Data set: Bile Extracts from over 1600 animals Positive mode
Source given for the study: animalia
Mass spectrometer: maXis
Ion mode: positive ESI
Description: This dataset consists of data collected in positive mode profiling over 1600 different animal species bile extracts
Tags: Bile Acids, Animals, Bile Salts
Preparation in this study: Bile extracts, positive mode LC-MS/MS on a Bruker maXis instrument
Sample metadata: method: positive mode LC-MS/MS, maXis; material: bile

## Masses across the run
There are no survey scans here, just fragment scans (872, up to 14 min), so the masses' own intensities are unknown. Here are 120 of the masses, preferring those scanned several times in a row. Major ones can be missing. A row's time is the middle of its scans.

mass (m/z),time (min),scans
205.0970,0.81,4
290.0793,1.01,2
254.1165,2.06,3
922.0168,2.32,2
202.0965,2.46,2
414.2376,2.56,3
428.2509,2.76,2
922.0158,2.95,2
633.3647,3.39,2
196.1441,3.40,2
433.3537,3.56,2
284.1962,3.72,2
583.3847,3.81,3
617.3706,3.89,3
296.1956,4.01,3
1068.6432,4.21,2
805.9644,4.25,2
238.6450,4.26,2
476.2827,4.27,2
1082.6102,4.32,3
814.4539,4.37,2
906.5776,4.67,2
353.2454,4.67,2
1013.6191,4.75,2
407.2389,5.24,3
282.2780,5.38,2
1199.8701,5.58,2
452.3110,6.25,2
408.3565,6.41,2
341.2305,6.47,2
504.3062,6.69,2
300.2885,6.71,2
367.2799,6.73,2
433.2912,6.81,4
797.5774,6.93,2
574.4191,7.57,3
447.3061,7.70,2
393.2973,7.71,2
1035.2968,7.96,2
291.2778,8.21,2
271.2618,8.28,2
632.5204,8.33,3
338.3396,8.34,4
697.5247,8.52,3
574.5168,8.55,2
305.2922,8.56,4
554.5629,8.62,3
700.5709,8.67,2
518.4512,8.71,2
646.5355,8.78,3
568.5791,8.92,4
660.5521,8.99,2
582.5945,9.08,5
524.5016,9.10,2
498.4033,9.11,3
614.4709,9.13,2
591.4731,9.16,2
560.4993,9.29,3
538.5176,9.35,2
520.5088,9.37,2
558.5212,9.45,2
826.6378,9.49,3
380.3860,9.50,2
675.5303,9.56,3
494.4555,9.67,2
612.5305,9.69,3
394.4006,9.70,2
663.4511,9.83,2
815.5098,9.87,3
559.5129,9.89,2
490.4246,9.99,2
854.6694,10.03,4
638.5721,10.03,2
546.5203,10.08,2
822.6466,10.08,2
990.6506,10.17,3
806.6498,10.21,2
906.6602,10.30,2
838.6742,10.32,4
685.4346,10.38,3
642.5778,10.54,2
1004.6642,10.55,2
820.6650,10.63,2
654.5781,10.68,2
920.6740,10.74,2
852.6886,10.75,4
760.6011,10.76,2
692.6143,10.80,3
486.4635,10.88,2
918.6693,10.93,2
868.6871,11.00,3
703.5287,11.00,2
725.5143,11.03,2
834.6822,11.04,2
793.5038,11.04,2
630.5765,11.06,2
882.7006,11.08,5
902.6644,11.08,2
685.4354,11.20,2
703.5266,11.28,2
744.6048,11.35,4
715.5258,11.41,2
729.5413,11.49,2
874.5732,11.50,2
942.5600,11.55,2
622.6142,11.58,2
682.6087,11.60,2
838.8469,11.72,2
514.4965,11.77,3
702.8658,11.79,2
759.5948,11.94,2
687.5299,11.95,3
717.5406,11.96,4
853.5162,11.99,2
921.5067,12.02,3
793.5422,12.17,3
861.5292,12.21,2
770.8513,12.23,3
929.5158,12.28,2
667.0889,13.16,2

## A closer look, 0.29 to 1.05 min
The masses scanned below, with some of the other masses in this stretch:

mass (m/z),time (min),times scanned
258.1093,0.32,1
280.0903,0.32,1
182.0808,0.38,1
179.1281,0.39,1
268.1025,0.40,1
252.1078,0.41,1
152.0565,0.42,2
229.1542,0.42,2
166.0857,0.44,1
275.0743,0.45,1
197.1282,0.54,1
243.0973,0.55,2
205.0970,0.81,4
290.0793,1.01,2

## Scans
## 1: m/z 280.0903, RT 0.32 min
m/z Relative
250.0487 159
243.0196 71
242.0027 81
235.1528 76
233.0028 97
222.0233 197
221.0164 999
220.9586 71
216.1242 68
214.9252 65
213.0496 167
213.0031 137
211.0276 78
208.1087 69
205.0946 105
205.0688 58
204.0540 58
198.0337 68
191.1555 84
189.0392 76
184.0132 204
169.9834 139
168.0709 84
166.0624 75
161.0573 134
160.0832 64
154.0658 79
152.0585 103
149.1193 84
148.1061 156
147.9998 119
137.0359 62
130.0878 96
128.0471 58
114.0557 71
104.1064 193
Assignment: [M+Na]+ of C8H20NO6P; best candidate, uncertain: Glycero-3-phosphocholine, C[N+](C)(C)CCOP(=O)([O-])OCC(O)CO. This scan alone may not settle the call.
Peak formulas, by exact mass:
  221.0164: C5H11NaO6P+ (loss of C3H9N)
  205.0946: C7H19NaO3P+ (loss of CHNO3)
  166.0624: C5H13NO3P+
  137.0359: C4H10O3P+
  114.0557: C5H8NO2+
  104.1064: C5H14NO+
Ranked candidates for C8H20NO6P [M+Na]+:
  Glycero-3-phosphocholine, C[N+](C)(C)CCOP(=O)([O-])OCC(O)CO 0.54
  beta-glycerylphosphocholine, C[N+](C)(C)CCOP(=O)([O-])OC(CO)CO 0.12
  something else 0.34

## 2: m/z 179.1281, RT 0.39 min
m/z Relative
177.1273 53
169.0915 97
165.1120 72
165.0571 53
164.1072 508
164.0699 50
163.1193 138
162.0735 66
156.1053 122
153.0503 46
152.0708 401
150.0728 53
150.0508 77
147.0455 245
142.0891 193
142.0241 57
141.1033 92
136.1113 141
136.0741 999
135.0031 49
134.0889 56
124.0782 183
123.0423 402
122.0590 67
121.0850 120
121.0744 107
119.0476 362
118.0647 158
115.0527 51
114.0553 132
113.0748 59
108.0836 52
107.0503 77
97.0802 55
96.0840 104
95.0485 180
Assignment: Fragments with one fitting formula: 136.1113 C9H14N+, 121.0850 C5H13O3+, 118.0647 C8H8N+. No formula scored well. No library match.

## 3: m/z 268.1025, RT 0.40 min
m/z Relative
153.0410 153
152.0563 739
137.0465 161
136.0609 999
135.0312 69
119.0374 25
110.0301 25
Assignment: Likely Adenosine, Nc1ncnc2c1ncn2C1OC(CO)C(O)C1O or a close isomer (C10H13N5O4, [M+H]+).
Peak formulas, by exact mass:
  153.0410: C5H5N4O2+
  152.0563: C5H6N5O+
  136.0609: C5H6N5+
Ranked candidates for C10H13N5O4 [M+H]+:
  Adenosine, Nc1ncnc2c1ncn2C1OC(CO)C(O)C1O 0.40
  something else 0.60

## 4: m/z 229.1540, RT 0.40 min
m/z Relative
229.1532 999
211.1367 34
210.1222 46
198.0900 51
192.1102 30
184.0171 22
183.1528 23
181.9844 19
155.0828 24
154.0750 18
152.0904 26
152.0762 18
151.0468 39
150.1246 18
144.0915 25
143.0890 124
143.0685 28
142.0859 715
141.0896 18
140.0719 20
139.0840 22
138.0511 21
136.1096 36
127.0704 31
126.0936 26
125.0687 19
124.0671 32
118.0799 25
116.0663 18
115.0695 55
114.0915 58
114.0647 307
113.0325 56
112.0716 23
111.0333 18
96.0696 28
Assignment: Ion formula probably C11H21N2O3+.
Peak formulas, by exact mass:
  229.1532: precursor
  142.0859: C7H12NO2+ (loss of C4H9NO)
  114.0915: C6H12NO+

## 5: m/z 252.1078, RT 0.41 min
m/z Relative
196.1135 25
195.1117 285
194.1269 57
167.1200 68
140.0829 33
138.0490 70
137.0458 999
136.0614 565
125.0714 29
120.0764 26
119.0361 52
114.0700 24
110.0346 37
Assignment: Likely formula C10H13N5O3 ([M+H]+, ion C10H14N5O3+).
Peak formulas, by exact mass:
  195.1117: C8H13N5O+•
  137.0458: C5H5N4O+
  136.0614: C5H6N5+

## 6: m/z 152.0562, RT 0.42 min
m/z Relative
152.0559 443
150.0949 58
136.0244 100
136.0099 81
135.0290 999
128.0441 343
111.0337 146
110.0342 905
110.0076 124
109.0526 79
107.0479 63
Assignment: Composition C5H6N5O+; not identified further. Likely class: Imidazopyrimidines.
Peak formulas, by exact mass:
  152.0559: precursor
  135.0290: C5H3N4O+ (loss of NH3)
  110.0342: C4H4N3O+ (loss of CH2N2)

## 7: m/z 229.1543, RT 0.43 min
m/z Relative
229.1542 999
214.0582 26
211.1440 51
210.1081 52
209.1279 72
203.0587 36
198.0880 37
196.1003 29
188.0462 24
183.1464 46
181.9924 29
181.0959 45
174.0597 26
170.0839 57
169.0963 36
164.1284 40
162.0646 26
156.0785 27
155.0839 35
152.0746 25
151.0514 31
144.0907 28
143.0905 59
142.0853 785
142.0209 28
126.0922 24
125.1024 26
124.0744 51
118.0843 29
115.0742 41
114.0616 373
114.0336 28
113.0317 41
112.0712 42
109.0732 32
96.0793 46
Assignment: Likely formula C11H20N2O3 ([M+H]+, ion C11H21N2O3+).
Peak formulas, by exact mass:
  229.1542: precursor
  211.1440: C11H19N2O2+ (loss of H2O)
  181.0959: C9H13N2O2+
  169.0963: C8H13N2O2+ (loss of C3H8O)
  164.1284: C7H18NO3+ (loss of C4H3N)
  142.0853: C7H12NO2+ (loss of C4H9NO)
  124.0744: C7H10NO+
  115.0742: C6H11O2+
  96.0793: C6H10N+

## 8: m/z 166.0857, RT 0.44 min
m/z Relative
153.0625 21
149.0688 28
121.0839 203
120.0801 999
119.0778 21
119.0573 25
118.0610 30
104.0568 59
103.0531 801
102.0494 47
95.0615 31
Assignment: [M+H]+ of C9H11NO2; best candidate, uncertain: Phenylalanine, NC(Cc1ccccc1)C(=O)O. Likely class: Carboxylic acids and derivatives.
Peak formulas, by exact mass:
  120.0801: C8H10N+ (loss of CH2O2)
  103.0531: C8H7+ (loss of CH5NO2)
Ranked candidates for C9H11NO2 [M+H]+:
  Phenylalanine, NC(Cc1ccccc1)C(=O)O 0.69
  something else 0.31

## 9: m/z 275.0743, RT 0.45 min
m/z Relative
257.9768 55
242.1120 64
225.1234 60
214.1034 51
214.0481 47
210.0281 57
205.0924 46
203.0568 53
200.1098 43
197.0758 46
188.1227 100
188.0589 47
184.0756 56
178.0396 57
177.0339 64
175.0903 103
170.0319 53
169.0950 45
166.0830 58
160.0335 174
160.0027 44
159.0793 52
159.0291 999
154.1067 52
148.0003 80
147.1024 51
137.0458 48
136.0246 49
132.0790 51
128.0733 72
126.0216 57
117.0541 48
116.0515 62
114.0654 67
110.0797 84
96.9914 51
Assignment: [M+Na]+ of C10H12N4O4; a weak lead is Deoxyinosine, O=c1[nH]cnc2c1ncn2C1CC(O)C(CO)O1 or something close to it. This ion alone may not settle the call.
Peak formulas, by exact mass:
  203.0568: C9H7N4O2+
  170.0319: C7H5N3NaO+
  148.0003: C5H3NNaO3+
  137.0458: C5H5N4O+
  132.0790: C7H11NNa+
  117.0541: C5H9O3+
  114.0654: C4H8N3O+
  96.9914: C4HO3+

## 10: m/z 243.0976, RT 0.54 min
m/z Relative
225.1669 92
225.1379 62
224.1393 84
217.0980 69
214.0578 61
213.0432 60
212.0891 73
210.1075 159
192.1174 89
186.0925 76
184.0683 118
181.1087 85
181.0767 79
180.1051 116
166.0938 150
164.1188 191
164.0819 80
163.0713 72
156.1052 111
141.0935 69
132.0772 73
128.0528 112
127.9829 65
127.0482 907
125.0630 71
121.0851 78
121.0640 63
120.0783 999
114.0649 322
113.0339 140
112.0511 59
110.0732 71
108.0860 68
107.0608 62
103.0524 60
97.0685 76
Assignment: Ion formula probably C10H15N2O5+. This scan alone may not settle the call.

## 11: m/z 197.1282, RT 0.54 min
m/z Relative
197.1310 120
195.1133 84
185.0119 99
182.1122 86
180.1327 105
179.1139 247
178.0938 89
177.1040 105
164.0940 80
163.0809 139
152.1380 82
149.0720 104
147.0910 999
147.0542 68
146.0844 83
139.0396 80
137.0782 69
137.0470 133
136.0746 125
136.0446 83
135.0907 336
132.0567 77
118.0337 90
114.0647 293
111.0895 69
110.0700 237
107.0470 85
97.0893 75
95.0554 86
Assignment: Likely formula C10H16N2O2 ([M+H]+, ion C10H17N2O2+).
Peak formulas, by exact mass:
  147.0910: C9H11N2+
  137.0470: C7H7NO2+•
  136.0746: C8H10NO+ (loss of C2H7NO)
  135.0907: C8H11N2+ (loss of C2H6O2)

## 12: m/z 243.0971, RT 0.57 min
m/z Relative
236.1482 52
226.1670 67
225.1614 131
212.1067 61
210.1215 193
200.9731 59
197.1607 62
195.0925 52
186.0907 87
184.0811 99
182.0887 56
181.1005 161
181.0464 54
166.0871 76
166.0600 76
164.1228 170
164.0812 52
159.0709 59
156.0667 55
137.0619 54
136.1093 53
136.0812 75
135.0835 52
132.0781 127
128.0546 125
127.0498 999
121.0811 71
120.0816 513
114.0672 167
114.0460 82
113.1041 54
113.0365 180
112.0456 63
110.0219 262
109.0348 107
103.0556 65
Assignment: Ion formula probably C10H15N2O5+. This scan alone may not settle the call.

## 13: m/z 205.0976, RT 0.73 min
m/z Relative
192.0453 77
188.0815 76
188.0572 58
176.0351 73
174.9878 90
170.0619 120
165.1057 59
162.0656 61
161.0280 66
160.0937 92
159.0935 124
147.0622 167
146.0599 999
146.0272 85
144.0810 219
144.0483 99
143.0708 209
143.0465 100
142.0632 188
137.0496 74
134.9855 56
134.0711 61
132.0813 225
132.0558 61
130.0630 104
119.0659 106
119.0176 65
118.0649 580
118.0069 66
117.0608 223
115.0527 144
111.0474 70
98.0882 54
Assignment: Likely formula C11H12N2O2 ([M+H]+, ion C11H13N2O2+). This scan alone may not settle the call.
Peak formulas, by exact mass:
  146.0599: C9H8NO+ (loss of C2H5NO)
  144.0810: C10H10N+ (loss of CH3NO2)
  132.0813: C9H10N+ (loss of C2H3NO2)
  118.0649: C8H8N+ (loss of C3H5NO2)
  115.0527: C9H7+ (loss of C2H6N2O2)
Ranked candidates for C11H12N2O2 [M+H]+:
  Tryptophan, NC(Cc1c[nH]c2ccccc12)C(=O)O 0.18
  something else 0.82

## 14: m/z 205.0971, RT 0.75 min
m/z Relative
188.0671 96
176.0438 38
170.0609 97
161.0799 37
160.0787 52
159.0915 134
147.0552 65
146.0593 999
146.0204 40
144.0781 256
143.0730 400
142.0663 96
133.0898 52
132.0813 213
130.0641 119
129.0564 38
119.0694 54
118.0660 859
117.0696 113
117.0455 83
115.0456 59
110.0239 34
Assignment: Likely formula C11H12N2O2 ([M+H]+, ion C11H13N2O2+). This scan alone may not settle the call.
Peak formulas, by exact mass:
  159.0915: C10H11N2+ (loss of CH2O2)
  147.0552: C8H7N2O+ (loss of C3H6O)
  146.0593: C9H8NO+ (loss of C2H5NO)
  143.0730: C10H9N+•
  132.0813: C9H10N+ (loss of C2H3NO2)
  130.0641: C9H8N+ (loss of C2H5NO2)
  117.0696: C9H9+ (loss of C2H4N2O2)
Ranked candidates for C11H12N2O2 [M+H]+:
  Tryptophan, NC(Cc1c[nH]c2ccccc12)C(=O)O 0.18
  something else 0.82

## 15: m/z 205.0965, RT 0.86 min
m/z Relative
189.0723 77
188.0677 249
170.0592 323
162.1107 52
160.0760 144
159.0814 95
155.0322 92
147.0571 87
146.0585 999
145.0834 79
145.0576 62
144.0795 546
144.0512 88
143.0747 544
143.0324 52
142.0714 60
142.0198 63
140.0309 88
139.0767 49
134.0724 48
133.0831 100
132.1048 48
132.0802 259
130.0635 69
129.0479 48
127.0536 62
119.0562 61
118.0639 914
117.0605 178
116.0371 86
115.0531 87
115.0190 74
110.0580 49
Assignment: [M+H]+ of C11H12N2O2; best candidate, uncertain: Tryptophan, NC(Cc1c[nH]c2ccccc12)C(=O)O.
Peak formulas, by exact mass:
  170.0592: C11H8NO+ (loss of H2O + NH3)
  160.0760: C10H10NO+ (loss of CH3NO)
  146.0585: C9H8NO+ (loss of C2H5NO)
  144.0795: C10H10N+ (loss of CH3NO2)
  132.0802: C9H10N+ (loss of C2H3NO2)
  130.0635: C9H8N+ (loss of C2H5NO2)
  127.0536: C10H7+ (loss of CH6N2O2)
  118.0639: C8H8N+ (loss of C3H5NO2)
  115.0531: C9H7+ (loss of C2H6N2O2)
Ranked candidates for C11H12N2O2 [M+H]+:
  Tryptophan, NC(Cc1c[nH]c2ccccc12)C(=O)O 0.68
  something else 0.32

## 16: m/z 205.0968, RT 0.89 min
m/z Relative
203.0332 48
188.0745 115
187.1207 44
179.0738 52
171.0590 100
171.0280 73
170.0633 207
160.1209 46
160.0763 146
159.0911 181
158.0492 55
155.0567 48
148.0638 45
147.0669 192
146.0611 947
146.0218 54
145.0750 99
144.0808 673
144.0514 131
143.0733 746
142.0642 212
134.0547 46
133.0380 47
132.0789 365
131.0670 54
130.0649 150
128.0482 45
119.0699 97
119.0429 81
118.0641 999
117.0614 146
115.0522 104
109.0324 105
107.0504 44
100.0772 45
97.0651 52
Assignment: Ion formula probably C11H13N2O2+. This scan alone may not settle the call.
Peak formulas, by exact mass:
  159.0911: C10H11N2+ (loss of CH2O2)
  144.0808: C10H10N+ (loss of CH3NO2)
  143.0733: C10H9N+•
  142.0642: C10H8N+ (loss of CH5NO2)
  133.0380: C7H5N2O+ (loss of C4H8O)
  130.0649: C9H8N+ (loss of C2H5NO2)
  128.0482: C9H6N+ (loss of C2H7NO2)
  118.0641: C8H8N+ (loss of C3H5NO2)
  97.0651: C6H9O+
Ranked candidates for C11H12N2O2 [M+H]+:
  Tryptophan, NC(Cc1c[nH]c2ccccc12)C(=O)O 0.19
  something else 0.81

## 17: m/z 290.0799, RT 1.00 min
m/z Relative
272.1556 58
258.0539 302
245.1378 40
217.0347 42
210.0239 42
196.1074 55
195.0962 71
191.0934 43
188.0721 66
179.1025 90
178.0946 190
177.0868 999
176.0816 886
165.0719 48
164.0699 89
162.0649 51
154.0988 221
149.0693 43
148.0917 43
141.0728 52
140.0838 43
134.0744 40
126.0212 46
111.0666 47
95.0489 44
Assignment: Precursor loses CH4O to 258.0539. Tentative formulas, best first: C10H16N3O5S+, score 0.19. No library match.

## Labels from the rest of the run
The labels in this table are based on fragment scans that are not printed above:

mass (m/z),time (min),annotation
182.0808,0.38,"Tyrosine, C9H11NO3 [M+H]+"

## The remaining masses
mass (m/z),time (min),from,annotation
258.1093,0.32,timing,probably [M+H]+ of the molecule that gives 280.0903 (tentatively Glycero-3-phosphocholine)
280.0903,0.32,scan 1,"tentatively Glycero-3-phosphocholine, C8H20NO6P [M+Na]+"
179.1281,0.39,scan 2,unlabelled
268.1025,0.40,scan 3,"likely Adenosine or an isomer, C10H13N5O4 [M+H]+"
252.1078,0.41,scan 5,probably C10H13N5O3 [M+H]+
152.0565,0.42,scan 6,C5H6N5O+
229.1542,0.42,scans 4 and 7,probably C11H20N2O3 [M+H]+
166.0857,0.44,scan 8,"tentatively Phenylalanine, C9H11NO2 [M+H]+"
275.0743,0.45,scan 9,"tentatively Deoxyinosine or an isomer, C10H12N4O4 [M+Na]+"
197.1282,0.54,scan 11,probably C10H16N2O2 [M+H]+
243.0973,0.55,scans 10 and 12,tentatively C10H15N2O5+
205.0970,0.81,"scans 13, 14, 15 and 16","tentatively Tryptophan, C11H12N2O2 [M+H]+"
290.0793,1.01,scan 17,unlabelled

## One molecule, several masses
- At 0.32 min, 2 masses probably come from one molecule, tentatively Glycero-3-phosphocholine (C8H20NO6P): 280.0903 [M+Na]+ and 258.1093 [M+H]+.